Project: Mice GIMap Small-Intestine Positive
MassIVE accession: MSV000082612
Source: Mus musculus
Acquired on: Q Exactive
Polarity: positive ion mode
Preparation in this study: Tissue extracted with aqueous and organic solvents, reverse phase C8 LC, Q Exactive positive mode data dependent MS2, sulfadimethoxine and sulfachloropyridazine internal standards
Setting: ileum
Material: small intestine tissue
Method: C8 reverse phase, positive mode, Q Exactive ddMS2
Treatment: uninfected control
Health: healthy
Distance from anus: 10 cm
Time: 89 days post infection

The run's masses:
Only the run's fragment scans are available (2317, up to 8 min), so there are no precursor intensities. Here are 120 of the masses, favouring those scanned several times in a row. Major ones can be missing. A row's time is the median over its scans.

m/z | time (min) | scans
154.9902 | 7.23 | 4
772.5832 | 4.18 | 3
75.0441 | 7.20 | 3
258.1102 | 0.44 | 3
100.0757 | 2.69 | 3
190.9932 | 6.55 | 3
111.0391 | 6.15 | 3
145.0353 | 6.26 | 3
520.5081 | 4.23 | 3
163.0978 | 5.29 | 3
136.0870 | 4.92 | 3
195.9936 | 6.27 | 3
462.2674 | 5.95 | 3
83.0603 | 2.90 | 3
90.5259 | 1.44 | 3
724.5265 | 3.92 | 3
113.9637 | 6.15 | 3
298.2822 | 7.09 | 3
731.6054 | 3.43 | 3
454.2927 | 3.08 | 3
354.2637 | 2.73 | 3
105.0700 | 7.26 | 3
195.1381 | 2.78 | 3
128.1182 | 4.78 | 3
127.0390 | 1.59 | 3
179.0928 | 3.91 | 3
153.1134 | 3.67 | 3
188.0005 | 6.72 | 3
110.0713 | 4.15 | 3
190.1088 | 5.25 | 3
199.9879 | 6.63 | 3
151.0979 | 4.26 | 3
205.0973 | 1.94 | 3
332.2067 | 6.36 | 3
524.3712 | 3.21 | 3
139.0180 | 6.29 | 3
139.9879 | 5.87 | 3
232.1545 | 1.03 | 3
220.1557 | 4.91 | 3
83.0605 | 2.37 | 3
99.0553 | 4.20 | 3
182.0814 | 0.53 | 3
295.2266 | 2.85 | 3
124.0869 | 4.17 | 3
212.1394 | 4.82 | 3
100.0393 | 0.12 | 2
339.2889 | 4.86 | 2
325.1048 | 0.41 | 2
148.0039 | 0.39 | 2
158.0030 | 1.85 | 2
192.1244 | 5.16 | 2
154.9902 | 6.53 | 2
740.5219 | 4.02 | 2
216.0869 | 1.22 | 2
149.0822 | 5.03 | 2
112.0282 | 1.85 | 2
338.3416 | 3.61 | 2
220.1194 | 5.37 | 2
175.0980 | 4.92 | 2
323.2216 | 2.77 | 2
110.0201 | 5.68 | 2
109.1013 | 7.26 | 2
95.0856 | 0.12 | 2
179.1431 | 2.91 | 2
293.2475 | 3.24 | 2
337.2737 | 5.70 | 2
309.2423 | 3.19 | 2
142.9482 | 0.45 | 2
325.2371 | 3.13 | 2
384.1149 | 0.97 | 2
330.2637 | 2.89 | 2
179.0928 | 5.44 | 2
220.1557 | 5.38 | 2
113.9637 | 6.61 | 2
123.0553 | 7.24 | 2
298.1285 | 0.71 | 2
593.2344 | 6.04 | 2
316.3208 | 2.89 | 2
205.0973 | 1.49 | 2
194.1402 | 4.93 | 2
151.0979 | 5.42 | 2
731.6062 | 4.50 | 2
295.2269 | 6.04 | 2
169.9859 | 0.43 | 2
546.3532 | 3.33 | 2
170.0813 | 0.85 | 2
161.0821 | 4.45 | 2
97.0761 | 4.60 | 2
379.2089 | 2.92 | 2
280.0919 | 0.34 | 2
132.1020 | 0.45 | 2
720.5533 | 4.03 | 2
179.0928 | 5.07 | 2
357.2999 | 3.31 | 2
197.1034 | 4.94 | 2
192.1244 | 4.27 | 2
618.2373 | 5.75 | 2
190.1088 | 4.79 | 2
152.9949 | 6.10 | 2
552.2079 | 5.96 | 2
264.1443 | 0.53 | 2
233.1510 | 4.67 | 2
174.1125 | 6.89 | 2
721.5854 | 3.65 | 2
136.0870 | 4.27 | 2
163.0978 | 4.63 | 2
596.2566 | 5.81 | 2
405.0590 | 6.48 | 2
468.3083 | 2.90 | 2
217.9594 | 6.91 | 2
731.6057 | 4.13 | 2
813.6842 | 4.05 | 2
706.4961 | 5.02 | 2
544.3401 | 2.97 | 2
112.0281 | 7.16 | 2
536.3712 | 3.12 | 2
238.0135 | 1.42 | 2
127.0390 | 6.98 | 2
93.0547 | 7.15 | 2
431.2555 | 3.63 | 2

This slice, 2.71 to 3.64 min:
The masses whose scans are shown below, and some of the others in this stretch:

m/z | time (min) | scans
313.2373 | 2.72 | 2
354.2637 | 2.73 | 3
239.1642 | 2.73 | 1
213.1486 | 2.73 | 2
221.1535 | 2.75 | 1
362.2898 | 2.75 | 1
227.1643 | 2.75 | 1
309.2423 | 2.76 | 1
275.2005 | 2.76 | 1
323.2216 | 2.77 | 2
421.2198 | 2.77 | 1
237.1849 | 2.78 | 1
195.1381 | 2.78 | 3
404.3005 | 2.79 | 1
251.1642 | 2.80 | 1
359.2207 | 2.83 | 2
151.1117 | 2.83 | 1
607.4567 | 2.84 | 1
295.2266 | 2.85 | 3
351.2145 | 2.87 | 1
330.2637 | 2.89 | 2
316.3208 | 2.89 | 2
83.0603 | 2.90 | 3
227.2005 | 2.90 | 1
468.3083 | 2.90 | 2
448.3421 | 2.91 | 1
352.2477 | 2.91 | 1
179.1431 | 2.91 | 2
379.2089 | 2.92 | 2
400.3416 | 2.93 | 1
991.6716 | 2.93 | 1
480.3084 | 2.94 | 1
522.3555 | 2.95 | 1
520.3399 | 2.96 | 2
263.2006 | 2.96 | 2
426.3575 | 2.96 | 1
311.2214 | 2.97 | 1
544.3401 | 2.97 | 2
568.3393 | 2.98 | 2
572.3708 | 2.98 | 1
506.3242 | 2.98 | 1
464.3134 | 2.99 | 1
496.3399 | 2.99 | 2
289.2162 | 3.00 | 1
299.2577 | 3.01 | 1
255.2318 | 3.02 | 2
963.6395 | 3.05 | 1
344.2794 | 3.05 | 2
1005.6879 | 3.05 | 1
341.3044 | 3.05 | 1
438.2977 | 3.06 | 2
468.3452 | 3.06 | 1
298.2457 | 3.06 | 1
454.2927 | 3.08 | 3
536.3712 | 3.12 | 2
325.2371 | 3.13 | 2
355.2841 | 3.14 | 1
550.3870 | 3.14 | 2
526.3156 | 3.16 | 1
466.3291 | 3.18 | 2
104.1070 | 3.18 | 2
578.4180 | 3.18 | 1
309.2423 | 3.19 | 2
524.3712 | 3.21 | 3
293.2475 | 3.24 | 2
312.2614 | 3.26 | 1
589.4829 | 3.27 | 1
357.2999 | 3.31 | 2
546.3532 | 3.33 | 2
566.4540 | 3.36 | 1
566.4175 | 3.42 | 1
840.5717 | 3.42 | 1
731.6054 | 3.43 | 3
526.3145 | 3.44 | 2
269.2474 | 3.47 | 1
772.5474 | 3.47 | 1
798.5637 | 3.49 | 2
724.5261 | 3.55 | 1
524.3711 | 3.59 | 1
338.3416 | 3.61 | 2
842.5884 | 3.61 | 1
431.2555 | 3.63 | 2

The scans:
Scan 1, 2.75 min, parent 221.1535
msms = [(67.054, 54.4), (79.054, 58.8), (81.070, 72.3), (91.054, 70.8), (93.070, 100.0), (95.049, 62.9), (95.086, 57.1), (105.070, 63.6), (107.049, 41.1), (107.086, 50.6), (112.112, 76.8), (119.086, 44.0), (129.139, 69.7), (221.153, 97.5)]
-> Small ions: 129.139 C7H17N2+, 119.086 C9H11+, 112.112 C7H14N+, 107.086 C8H11+, 107.049 C7H7O+, 105.070 C8H9+, 95.086 C7H11+, 95.049 C6H7O+, 93.070 C7H9+, 91.054 C7H7+, 81.070 C6H9+, 79.054 C6H7+, 67.054 C5H7+. Commonly read as 91.054 (benzyl or tropylium), though other structures fit.

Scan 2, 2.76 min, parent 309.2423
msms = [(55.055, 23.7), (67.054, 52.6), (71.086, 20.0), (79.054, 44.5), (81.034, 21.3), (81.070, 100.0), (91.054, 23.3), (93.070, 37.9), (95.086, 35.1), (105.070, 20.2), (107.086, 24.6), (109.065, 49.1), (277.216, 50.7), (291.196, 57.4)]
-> Ion formula C19H33O3+; adduct and structure open. Class: Fatty Acyls.
Fragment ions:
  55.055: C4H7+
  67.054: C5H7+
  71.086: C5H11+
  79.054: C6H7+
  81.034: C5H5O+
  81.070: C6H9+
  91.054: C7H7+
  93.070: C7H9+
  95.086: C7H11+
  105.070: C8H9+
  107.086: C8H11+
  109.065: C7H9O+
  277.216: C18H29O2+ (loss of CH4O)

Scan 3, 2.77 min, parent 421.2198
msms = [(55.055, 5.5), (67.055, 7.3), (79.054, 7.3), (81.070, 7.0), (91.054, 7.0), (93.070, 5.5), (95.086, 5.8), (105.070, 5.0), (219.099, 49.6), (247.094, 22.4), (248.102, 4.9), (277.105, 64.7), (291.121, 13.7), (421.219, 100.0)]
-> Ion C21H34NaO7+, likely [M+Na]+ of C21H34O7; structure open.
Fragment ions:
  55.055: C4H7+
  67.055: C5H7+
  79.054: C6H7+
  81.070: C6H9+
  91.054: C7H7+
  93.070: C7H9+
  95.086: C7H11+
  105.070: C8H9+
  219.099: C11H16NaO3+
  247.094: C12H16NaO4+
  277.105: C13H18NaO5+
  291.121: C14H20NaO5+
  421.219: C21H34NaO7+ (precursor)

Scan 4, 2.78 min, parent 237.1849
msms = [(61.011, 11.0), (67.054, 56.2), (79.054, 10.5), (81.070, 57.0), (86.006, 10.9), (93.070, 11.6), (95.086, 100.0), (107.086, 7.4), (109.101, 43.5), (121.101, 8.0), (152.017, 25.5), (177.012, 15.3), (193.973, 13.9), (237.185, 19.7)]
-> Ion formula C15H25O2+; adduct and structure open.
Fragment ions:
  67.054: C5H7+
  79.054: C6H7+
  81.070: C6H9+
  93.070: C7H9+
  95.086: C7H11+
  107.086: C8H11+
  109.101: C8H13+
  121.101: C9H13+
  237.185: C15H25O2+ (precursor)

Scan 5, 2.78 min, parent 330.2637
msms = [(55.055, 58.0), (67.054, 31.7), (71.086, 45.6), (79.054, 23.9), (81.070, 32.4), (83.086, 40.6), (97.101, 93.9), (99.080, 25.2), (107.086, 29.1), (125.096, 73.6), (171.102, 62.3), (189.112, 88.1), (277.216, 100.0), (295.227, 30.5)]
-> Ion formula C18H36NO4+; adduct and structure open. Class: Fatty Acyls.
Fragment ions:
  55.055: C4H7+
  67.054: C5H7+
  71.086: C5H11+
  79.054: C6H7+
  81.070: C6H9+
  83.086: C6H11+
  97.101: C7H13+
  99.080: C6H11O+
  107.086: C8H11+
  125.096: C8H13O+
  171.102: C9H15O3+
  189.112: C9H17O4+
  277.216: C18H29O2+ (loss of 2 H2O + NH3)
  295.227: C18H31O3+ (loss of H2O + NH3)

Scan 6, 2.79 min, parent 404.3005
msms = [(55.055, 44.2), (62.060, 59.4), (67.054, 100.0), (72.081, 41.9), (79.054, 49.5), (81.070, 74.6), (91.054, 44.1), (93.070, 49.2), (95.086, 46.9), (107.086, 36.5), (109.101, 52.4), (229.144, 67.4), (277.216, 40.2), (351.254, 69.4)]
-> Ion formula C21H42NO6+; adduct and structure open.
Fragment ions:
  55.055: C4H7+
  67.054: C5H7+
  79.054: C6H7+
  81.070: C6H9+
  91.054: C7H7+
  93.070: C7H9+
  95.086: C7H11+
  107.086: C8H11+
  109.101: C8H13+
  229.144: C12H21O4+
  277.216: C18H29O2+
  351.254: C21H35O4+ (loss of 2 H2O + NH3)

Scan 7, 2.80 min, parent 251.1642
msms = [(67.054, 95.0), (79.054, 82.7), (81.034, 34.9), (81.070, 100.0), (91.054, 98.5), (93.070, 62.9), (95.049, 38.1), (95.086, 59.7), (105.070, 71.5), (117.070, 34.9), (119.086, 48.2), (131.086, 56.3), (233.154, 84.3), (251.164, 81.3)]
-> Ion formula C15H23O3+; adduct and structure open.
Fragment ions:
  67.054: C5H7+
  79.054: C6H7+
  81.034: C5H5O+
  81.070: C6H9+
  91.054: C7H7+
  93.070: C7H9+
  95.049: C6H7O+
  95.086: C7H11+
  105.070: C8H9+
  117.070: C9H9+
  119.086: C9H11+
  131.086: C10H11+
  233.154: C15H21O2+ (loss of H2O)
  251.164: C15H23O3+ (precursor)

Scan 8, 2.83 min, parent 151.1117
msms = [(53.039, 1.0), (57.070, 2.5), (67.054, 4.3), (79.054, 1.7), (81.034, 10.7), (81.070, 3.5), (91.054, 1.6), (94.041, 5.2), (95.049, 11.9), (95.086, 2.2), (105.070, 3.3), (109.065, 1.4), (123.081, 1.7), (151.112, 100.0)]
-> Ion formula C10H15O+; adduct and structure open.
Fragment ions:
  53.039: C4H5+ (loss of C6H10O)
  57.070: C4H9+ (loss of C6H6O)
  67.054: C5H7+ (loss of C5H8O)
  79.054: C6H7+ (loss of C4H8O)
  81.034: C5H5O+ (loss of C5H10)
  81.070: C6H9+ (loss of C4H6O)
  91.054: C7H7+ (loss of C3H8O)
  94.041: C6H6O+•
  95.049: C6H7O+ (loss of C4H8)
  95.086: C7H11+ (loss of C3H4O)
  105.070: C8H9+ (loss of C2H6O)
  109.065: C7H9O+ (loss of C3H6)
  123.081: C8H11O+ (loss of C2H4)
  151.112: C10H15O+ (precursor)

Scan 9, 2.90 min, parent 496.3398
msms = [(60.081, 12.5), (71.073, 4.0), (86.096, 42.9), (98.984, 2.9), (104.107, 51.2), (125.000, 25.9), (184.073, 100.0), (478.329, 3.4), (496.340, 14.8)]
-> Fragments are those of a lysophosphatidylcholine. Mass fits LPC 16:0, C24H50NO7P, as [M+H]+.
Fragment ions:
  60.081: C3H10N+
  86.096: C5H12N+
  104.107: C5H14NO+
  125.000: C2H6O4P+
  184.073: C5H15NO4P+
  496.340: C24H51NO7P+ (precursor)

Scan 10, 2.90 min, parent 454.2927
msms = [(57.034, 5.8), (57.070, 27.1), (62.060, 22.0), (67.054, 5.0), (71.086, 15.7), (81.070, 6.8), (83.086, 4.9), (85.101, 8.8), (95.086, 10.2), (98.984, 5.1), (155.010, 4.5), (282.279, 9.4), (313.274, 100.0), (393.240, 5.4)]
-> lysophosphatidylethanolamine; LPE 16:0; C21H44NO7P; [M+H]+.
Fragment ions:
  57.034: C3H5O+
  57.070: C4H9+
  62.060: C2H8NO+
  67.054: C5H7+
  71.086: C5H11+
  81.070: C6H9+
  83.086: C6H11+
  85.101: C6H13+
  95.086: C7H11+
  98.984: H4O4P+
  155.010: C3H8O5P+
  282.279: C18H36NO+
  313.274: C19H37O3+
  393.240: C19H38O6P+ (loss of C2H7NO)

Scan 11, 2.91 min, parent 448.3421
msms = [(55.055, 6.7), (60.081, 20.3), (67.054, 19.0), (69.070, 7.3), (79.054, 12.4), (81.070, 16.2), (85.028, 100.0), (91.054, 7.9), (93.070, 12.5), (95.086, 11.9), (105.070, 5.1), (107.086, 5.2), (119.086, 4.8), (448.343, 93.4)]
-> [M+H]+ of CAR 20:4, C27H45NO4; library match, given at the level the spectrum supports. Belongs to acylcarnitine.
Fragment ions:
  55.055: C4H7+
  60.081: C3H10N+
  67.054: C5H7+
  69.070: C5H9+
  79.054: C6H7+
  81.070: C6H9+
  85.028: C4H5O2+
  91.054: C7H7+
  93.070: C7H9+
  95.086: C7H11+
  105.070: C8H9+
  107.086: C8H11+
  119.086: C9H11+
  448.343: C27H46NO4+ (precursor)

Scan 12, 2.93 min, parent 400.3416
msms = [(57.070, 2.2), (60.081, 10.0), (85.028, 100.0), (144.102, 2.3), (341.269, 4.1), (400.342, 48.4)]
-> Ion formula C23H46NO4+; adduct and structure open. Class: Fatty Acyls.
Fragment ions:
  60.081: C3H10N+
  85.028: C4H5O2+
  341.269: C20H37O4+ (loss of C3H9N)
  400.342: C23H46NO4+ (precursor)

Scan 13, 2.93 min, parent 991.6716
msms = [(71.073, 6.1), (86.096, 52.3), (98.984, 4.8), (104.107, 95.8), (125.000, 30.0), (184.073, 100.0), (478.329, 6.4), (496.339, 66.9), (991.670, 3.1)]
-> Appears at about the same time as scan 9, and the two masses fit one molecule, C24H50NO7P, as [M+H]+ there and [2M+H]+ here. That would make the ion C48H101N2O14P2+.
Fragment ions:
  86.096: C5H12N+
  98.984: H4O4P+
  104.107: C5H14NO+
  125.000: C2H6O4P+
  184.073: C5H15NO4P+
  478.329: C24H49NO6P+
  496.339: C24H51NO7P+
  991.670: C48H101N2O14P2+ (precursor)

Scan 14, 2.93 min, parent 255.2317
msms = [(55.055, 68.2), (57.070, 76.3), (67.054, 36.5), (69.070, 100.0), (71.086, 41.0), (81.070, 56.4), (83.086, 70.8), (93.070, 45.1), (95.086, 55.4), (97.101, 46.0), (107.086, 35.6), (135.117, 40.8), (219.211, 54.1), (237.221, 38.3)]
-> Ion formula C16H31O2+; adduct and structure open. Class: Fatty Acyls.
Fragment ions:
  55.055: C4H7+
  57.070: C4H9+
  67.054: C5H7+
  69.070: C5H9+
  71.086: C5H11+
  81.070: C6H9+
  83.086: C6H11+
  93.070: C7H9+
  95.086: C7H11+
  97.101: C7H13+
  107.086: C8H11+
  135.117: C10H15+
  219.211: C16H27+ (loss of 2 H2O)
  237.221: C16H29O+ (loss of H2O)

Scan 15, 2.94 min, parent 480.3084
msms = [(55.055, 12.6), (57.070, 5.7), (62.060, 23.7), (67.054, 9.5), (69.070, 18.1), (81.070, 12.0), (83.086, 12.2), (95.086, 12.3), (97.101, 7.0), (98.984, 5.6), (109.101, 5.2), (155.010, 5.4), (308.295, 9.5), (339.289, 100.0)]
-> Level 3: LPE 18:1 | C23H46NO7P | [M+H]+.
Fragment ions:
  55.055: C4H7+
  57.070: C4H9+
  62.060: C2H8NO+
  67.054: C5H7+
  69.070: C5H9+
  81.070: C6H9+
  83.086: C6H11+
  95.086: C7H11+
  97.101: C7H13+
  98.984: H4O4P+
  109.101: C8H13+
  155.010: C3H8O5P+
  308.295: C20H38NO+
  339.289: C21H39O3+

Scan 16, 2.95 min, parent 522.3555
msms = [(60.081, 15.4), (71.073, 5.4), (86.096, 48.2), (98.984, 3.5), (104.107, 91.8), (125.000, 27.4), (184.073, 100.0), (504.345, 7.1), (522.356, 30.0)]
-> lysophosphatidylcholine; LPC 18:1; C26H52NO7P; [M+H]+.
Fragment ions:
  60.081: C3H10N+
  86.096: C5H12N+
  104.107: C5H14NO+
  125.000: C2H6O4P+
  184.073: C5H15NO4P+
  504.345: C26H51NO6P+ (loss of H2O)
  522.356: C26H53NO7P+ (precursor)

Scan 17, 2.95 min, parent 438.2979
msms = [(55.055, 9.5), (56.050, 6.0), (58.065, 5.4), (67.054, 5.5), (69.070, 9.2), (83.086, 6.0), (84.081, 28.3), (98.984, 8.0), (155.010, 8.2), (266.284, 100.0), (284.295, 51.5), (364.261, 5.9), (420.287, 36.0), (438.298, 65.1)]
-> C21H44NO6P, [M+H]+: LPE O-16:1 or an isomer (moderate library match). The chain is known only by its carbons and double bonds. Class: ether lysophosphatidylethanolamine.
Fragment ions:
  83.086: C6H11+
  84.081: C5H10N+
  98.984: H4O4P+
  155.010: C3H8O5P+
  266.284: C18H36N+
  284.295: C18H38NO+
  364.261: C18H39NO4P+ (loss of C3H6O2)
  420.287: C21H43NO5P+ (loss of H2O)
  438.298: C21H45NO6P+ (precursor)

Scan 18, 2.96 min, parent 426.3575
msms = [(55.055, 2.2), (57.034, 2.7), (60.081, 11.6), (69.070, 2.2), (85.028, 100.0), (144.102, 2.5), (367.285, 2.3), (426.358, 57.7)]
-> Ion formula C25H48NO4+; adduct and structure open. Class: Fatty Acyls.
Fragment ions:
  60.081: C3H10N+
  85.028: C4H5O2+
  426.358: C25H48NO4+ (precursor)

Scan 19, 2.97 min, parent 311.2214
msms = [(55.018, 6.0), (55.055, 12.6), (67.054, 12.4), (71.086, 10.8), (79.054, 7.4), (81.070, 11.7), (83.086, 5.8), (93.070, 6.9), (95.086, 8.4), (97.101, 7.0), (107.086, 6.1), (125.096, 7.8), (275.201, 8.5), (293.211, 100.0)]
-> Ion formula C18H31O4+; adduct and structure open.
Fragment ions:
  55.018: C3H3O+
  55.055: C4H7+
  67.054: C5H7+
  71.086: C5H11+
  79.054: C6H7+
  81.070: C6H9+
  83.086: C6H11+
  93.070: C7H9+
  95.086: C7H11+
  97.101: C7H13+
  107.086: C8H11+
  125.096: C8H13O+
  275.201: C18H27O2+ (loss of 2 H2O)
  293.211: C18H29O3+ (loss of H2O)

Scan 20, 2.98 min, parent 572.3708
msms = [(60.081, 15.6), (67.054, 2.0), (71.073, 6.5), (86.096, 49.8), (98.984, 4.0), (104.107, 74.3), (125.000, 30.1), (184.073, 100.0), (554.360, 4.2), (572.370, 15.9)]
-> Ion formula C28H56NNaO7P+; adduct and structure open. Class: Glycerophospholipids. Another ion of the same compound would help confirm this.
Fragment ions:
  60.081: C3H10N+
  86.096: C5H12N+
  104.107: C5H14NO+
  554.360: C28H54NNaO6P+ (loss of H2O)
  572.370: C28H56NNaO7P+ (precursor)

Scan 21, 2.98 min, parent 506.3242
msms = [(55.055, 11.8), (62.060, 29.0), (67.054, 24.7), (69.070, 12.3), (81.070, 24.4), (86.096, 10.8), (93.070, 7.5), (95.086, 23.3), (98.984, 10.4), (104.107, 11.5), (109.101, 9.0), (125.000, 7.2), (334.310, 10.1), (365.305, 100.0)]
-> Ion formula C25H49NO7P+; adduct and structure open. Class: Glycerophospholipids.
Fragment ions:
  55.055: C4H7+
  62.060: C2H8NO+
  67.054: C5H7+
  69.070: C5H9+
  81.070: C6H9+
  86.096: C5H12N+
  93.070: C7H9+
  95.086: C7H11+
  98.984: H4O4P+
  104.107: C5H14NO+
  109.101: C8H13+
  125.000: C2H6O4P+
  334.310: C22H40NO+
  365.305: C23H41O3+

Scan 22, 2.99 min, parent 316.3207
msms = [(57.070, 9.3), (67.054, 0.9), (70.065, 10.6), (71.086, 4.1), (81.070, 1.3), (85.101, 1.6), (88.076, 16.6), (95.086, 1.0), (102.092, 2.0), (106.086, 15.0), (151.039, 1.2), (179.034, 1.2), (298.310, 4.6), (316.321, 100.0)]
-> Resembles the [M+H]+ spectrum of 2,2'-(Tetradecylimino)diethanol (CCCCCCCCCCCCCCN(CCO)CCO, m/z 302.3054); the precursor differs by +CH2. Likely C19H41NO2, observed as [M+H]+. Suggests one more CH2 (methylated form or homolog). The scaffold is a hypothesis.
Fragment ions:
  57.070: C4H9+
  70.065: C4H8N+
  71.086: C5H11+
  85.101: C6H13+
  88.076: C4H10NO+
  102.092: C5H12NO+
  106.086: C4H12NO2+
  298.310: C19H40NO+ (loss of H2O)
  316.321: C19H42NO2+ (precursor)

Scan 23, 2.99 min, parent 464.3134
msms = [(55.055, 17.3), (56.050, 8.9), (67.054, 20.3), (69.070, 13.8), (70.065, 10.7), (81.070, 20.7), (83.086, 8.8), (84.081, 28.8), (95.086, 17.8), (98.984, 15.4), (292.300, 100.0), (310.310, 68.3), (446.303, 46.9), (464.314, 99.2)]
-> Ion formula C23H47NO6P+; adduct and structure open. Class: Glycerophospholipids.
Fragment ions:
  55.055: C4H7+
  56.050: C3H6N+
  67.054: C5H7+
  69.070: C5H9+
  70.065: C4H8N+
  81.070: C6H9+
  83.086: C6H11+
  84.081: C5H10N+
  95.086: C7H11+
  98.984: H4O4P+
  292.300: C20H38N+
  310.310: C20H40NO+
  446.303: C23H45NO5P+ (loss of H2O)
  464.314: C23H47NO6P+ (precursor)

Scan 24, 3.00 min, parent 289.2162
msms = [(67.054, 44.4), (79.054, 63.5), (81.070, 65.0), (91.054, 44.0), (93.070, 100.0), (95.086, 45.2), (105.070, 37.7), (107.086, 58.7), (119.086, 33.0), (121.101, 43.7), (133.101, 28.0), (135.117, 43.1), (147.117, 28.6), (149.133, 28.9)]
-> Ion formula C19H29O2+; adduct and structure open.
Fragment ions:
  67.054: C5H7+
  79.054: C6H7+
  81.070: C6H9+
  91.054: C7H7+
  93.070: C7H9+
  95.086: C7H11+
  105.070: C8H9+
  107.086: C8H11+
  119.086: C9H11+
  121.101: C9H13+
  133.101: C10H13+
  135.117: C10H15+
  147.117: C11H15+
  149.133: C11H17+

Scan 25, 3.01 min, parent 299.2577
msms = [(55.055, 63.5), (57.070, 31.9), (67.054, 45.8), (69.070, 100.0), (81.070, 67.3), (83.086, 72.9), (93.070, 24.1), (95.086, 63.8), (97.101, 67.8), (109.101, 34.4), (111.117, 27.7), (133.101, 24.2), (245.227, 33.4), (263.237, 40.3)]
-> Ion formula C18H35O3+; adduct and structure open.
Fragment ions:
  55.055: C4H7+
  57.070: C4H9+
  67.054: C5H7+
  69.070: C5H9+
  81.070: C6H9+
  83.086: C6H11+
  93.070: C7H9+
  95.086: C7H11+
  97.101: C7H13+
  109.101: C8H13+
  111.117: C8H15+
  133.101: C10H13+
  245.227: C18H29+ (loss of 3 H2O)
  263.237: C18H31O+ (loss of 2 H2O)

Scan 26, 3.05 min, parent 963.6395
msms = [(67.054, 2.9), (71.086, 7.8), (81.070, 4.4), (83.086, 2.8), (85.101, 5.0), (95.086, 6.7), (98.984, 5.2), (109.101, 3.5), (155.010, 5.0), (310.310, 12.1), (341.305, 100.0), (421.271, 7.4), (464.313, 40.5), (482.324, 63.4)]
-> Ion formula C46H97N2O14P2+; adduct and structure open. Class: Glycerophospholipids.
Fragment ions:
  71.086: C5H11+
  81.070: C6H9+
  85.101: C6H13+
  95.086: C7H11+
  98.984: H4O4P+
  155.010: C3H8O5P+
  310.310: C20H40NO+
  341.305: C21H41O3+
  464.313: C23H47NO6P+
  482.324: C23H49NO7P+

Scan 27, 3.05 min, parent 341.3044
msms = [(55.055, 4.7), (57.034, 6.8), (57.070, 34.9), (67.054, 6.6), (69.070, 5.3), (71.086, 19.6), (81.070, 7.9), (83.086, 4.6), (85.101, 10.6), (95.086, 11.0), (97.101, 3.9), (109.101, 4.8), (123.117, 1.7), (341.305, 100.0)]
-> Ion formula C21H41O3+; adduct and structure open. Class: Glycerolipids.
Fragment ions:
  55.055: C4H7+
  57.034: C3H5O+
  57.070: C4H9+
  67.054: C5H7+
  69.070: C5H9+
  71.086: C5H11+
  81.070: C6H9+
  83.086: C6H11+
  85.101: C6H13+
  95.086: C7H11+
  97.101: C7H13+
  109.101: C8H13+
  123.117: C9H15+
  341.305: C21H41O3+ (precursor)

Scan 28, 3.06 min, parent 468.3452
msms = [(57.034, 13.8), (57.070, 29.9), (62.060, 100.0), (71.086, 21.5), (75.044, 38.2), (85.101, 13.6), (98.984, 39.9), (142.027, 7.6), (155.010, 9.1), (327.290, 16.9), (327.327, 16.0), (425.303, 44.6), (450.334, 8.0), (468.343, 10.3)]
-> Ion formula C23H51NO6P+; adduct and structure open. Class: Glycerophospholipids. Possibly formed in the source.
Fragment ions:
  57.034: C3H5O+
  57.070: C4H9+
  62.060: C2H8NO+
  71.086: C5H11+
  75.044: C3H7O2+
  85.101: C6H13+
  98.984: H4O4P+
  142.027: C2H9NO4P+
  155.010: C3H8O5P+
  327.290: C20H39O3+
  327.327: C21H43O2+
  425.303: C21H46O6P+ (loss of C2H5N)
  450.334: C23H49NO5P+ (loss of H2O)
  468.343: C23H51NO6P+ (precursor)

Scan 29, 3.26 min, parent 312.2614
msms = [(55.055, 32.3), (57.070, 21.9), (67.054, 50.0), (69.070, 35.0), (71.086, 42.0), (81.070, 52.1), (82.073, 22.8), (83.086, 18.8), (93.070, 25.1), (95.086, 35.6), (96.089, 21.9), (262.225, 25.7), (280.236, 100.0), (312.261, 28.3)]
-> Ion formula C19H35O3+; adduct and structure open. What was isolated is the M+1 isotope of that ion.

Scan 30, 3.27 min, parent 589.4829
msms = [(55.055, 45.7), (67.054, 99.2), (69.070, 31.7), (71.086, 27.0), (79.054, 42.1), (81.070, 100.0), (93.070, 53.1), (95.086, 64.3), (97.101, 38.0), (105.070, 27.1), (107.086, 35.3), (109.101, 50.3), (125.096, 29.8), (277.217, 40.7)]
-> Tentative composition C37H65O5+. The call may need more than this one scan.
Fragment ions:
  55.055: C4H7+
  67.054: C5H7+
  69.070: C5H9+
  71.086: C5H11+
  79.054: C6H7+
  81.070: C6H9+
  93.070: C7H9+
  95.086: C7H11+
  97.101: C7H13+
  105.070: C8H9+
  107.086: C8H11+
  109.101: C8H13+
  125.096: C8H13O+
  277.217: C18H29O2+

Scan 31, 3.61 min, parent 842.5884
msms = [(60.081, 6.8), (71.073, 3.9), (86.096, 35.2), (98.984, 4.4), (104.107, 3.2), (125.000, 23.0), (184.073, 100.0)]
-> Tentatively the lipid PC 38:4;O2 (C46H84NO10P, [M+H]+).
Fragment ions:
  60.081: C3H10N+
  86.096: C5H12N+
  98.984: H4O4P+
  125.000: C2H6O4P+
  184.073: C5H15NO4P+

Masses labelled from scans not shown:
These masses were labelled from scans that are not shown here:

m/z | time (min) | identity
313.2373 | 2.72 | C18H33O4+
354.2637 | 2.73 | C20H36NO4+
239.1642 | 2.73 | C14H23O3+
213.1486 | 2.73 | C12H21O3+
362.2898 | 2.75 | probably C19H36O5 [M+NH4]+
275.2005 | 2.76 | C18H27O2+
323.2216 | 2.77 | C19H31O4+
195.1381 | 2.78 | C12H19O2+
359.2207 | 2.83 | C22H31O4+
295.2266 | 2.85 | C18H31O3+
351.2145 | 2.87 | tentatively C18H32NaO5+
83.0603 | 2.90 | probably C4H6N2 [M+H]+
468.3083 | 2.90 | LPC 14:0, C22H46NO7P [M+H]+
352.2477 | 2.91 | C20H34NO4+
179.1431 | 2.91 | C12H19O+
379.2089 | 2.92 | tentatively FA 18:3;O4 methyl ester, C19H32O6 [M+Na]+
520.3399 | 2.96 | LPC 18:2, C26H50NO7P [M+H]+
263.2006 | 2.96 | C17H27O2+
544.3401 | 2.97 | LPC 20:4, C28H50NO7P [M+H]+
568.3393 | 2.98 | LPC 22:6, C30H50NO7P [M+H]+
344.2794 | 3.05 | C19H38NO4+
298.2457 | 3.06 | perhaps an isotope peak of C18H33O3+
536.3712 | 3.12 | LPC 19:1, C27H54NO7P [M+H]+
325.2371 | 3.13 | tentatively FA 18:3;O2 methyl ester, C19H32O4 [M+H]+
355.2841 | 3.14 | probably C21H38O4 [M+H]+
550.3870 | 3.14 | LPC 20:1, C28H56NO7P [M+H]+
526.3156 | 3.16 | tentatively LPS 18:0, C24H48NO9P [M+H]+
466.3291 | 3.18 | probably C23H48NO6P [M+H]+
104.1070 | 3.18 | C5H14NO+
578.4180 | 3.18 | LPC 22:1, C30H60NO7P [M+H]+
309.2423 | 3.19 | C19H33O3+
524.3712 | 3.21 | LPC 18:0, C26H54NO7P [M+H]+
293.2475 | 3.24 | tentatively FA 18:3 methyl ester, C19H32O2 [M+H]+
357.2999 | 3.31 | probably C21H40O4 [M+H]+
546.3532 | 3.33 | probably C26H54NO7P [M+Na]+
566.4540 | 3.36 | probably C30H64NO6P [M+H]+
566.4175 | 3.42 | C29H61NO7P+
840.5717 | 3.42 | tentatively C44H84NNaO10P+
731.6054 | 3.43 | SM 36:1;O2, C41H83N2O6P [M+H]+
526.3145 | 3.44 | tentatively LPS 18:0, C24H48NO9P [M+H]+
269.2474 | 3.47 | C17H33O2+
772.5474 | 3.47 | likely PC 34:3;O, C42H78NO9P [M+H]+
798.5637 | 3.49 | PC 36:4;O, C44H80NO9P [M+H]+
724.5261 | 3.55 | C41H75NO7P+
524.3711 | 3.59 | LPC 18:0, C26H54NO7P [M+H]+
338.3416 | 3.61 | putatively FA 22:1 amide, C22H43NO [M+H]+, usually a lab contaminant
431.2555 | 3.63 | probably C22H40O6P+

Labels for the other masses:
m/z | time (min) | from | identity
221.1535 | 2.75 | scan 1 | unlabelled
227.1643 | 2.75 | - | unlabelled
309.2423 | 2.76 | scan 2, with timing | probably [M+H-2H2O]+ of the molecule that gives 362.2898 (C19H36O5)
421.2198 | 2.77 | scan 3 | probably C21H34O7 [M+Na]+
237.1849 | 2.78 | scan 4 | C15H25O2+
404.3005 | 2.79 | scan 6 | C21H42NO6+
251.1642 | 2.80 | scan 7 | C15H23O3+
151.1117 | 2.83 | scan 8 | C10H15O+
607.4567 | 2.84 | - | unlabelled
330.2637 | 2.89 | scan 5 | C18H36NO4+
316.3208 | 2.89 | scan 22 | probably C19H41NO2 [M+H]+
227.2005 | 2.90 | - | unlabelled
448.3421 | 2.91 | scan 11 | putatively CAR 20:4, C27H45NO4 [M+H]+
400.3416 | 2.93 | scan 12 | C23H46NO4+
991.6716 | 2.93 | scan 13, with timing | probably [2M+H]+ of the molecule that gives 496.3399 (LPC 16:0)
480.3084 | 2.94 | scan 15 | LPE 18:1, C23H46NO7P [M+H]+
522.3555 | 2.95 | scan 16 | LPC 18:1, C26H52NO7P [M+H]+
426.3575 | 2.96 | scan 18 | C25H48NO4+
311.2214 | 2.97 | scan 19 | C18H31O4+
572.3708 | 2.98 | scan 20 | probably C28H56NNaO7P+
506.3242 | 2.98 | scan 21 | C25H49NO7P+
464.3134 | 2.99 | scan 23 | C23H47NO6P+
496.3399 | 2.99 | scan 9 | LPC 16:0, C24H50NO7P [M+H]+
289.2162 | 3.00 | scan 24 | C19H29O2+
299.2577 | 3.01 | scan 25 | C18H35O3+
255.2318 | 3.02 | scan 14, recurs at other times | C16H31O2+ (perhaps background, or a peak's tail)
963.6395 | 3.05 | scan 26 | C46H97N2O14P2+
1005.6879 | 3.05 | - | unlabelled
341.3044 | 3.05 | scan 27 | C21H41O3+
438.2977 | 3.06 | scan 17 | tentatively LPE O-16:1 or an isomer, C21H44NO6P [M+H]+
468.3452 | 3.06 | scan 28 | C23H51NO6P+
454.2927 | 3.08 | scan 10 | LPE 16:0, C21H44NO7P [M+H]+
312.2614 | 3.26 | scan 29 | perhaps an isotope peak of C19H35O3+
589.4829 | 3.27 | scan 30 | tentatively C37H65O5+
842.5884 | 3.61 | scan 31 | tentatively PC 38:4;O2, C46H84NO10P [M+H]+

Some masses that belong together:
- At 2.75 min, 2 masses probably come from one molecule, C19H36O5: 362.2898 [M+NH4]+ and 309.2423 [M+H-2H2O]+.
- At 2.99 min, 2 masses probably come from one molecule, LPC 16:0 (C24H50NO7P): 496.3399 [M+H]+ and 991.6716 [2M+H]+.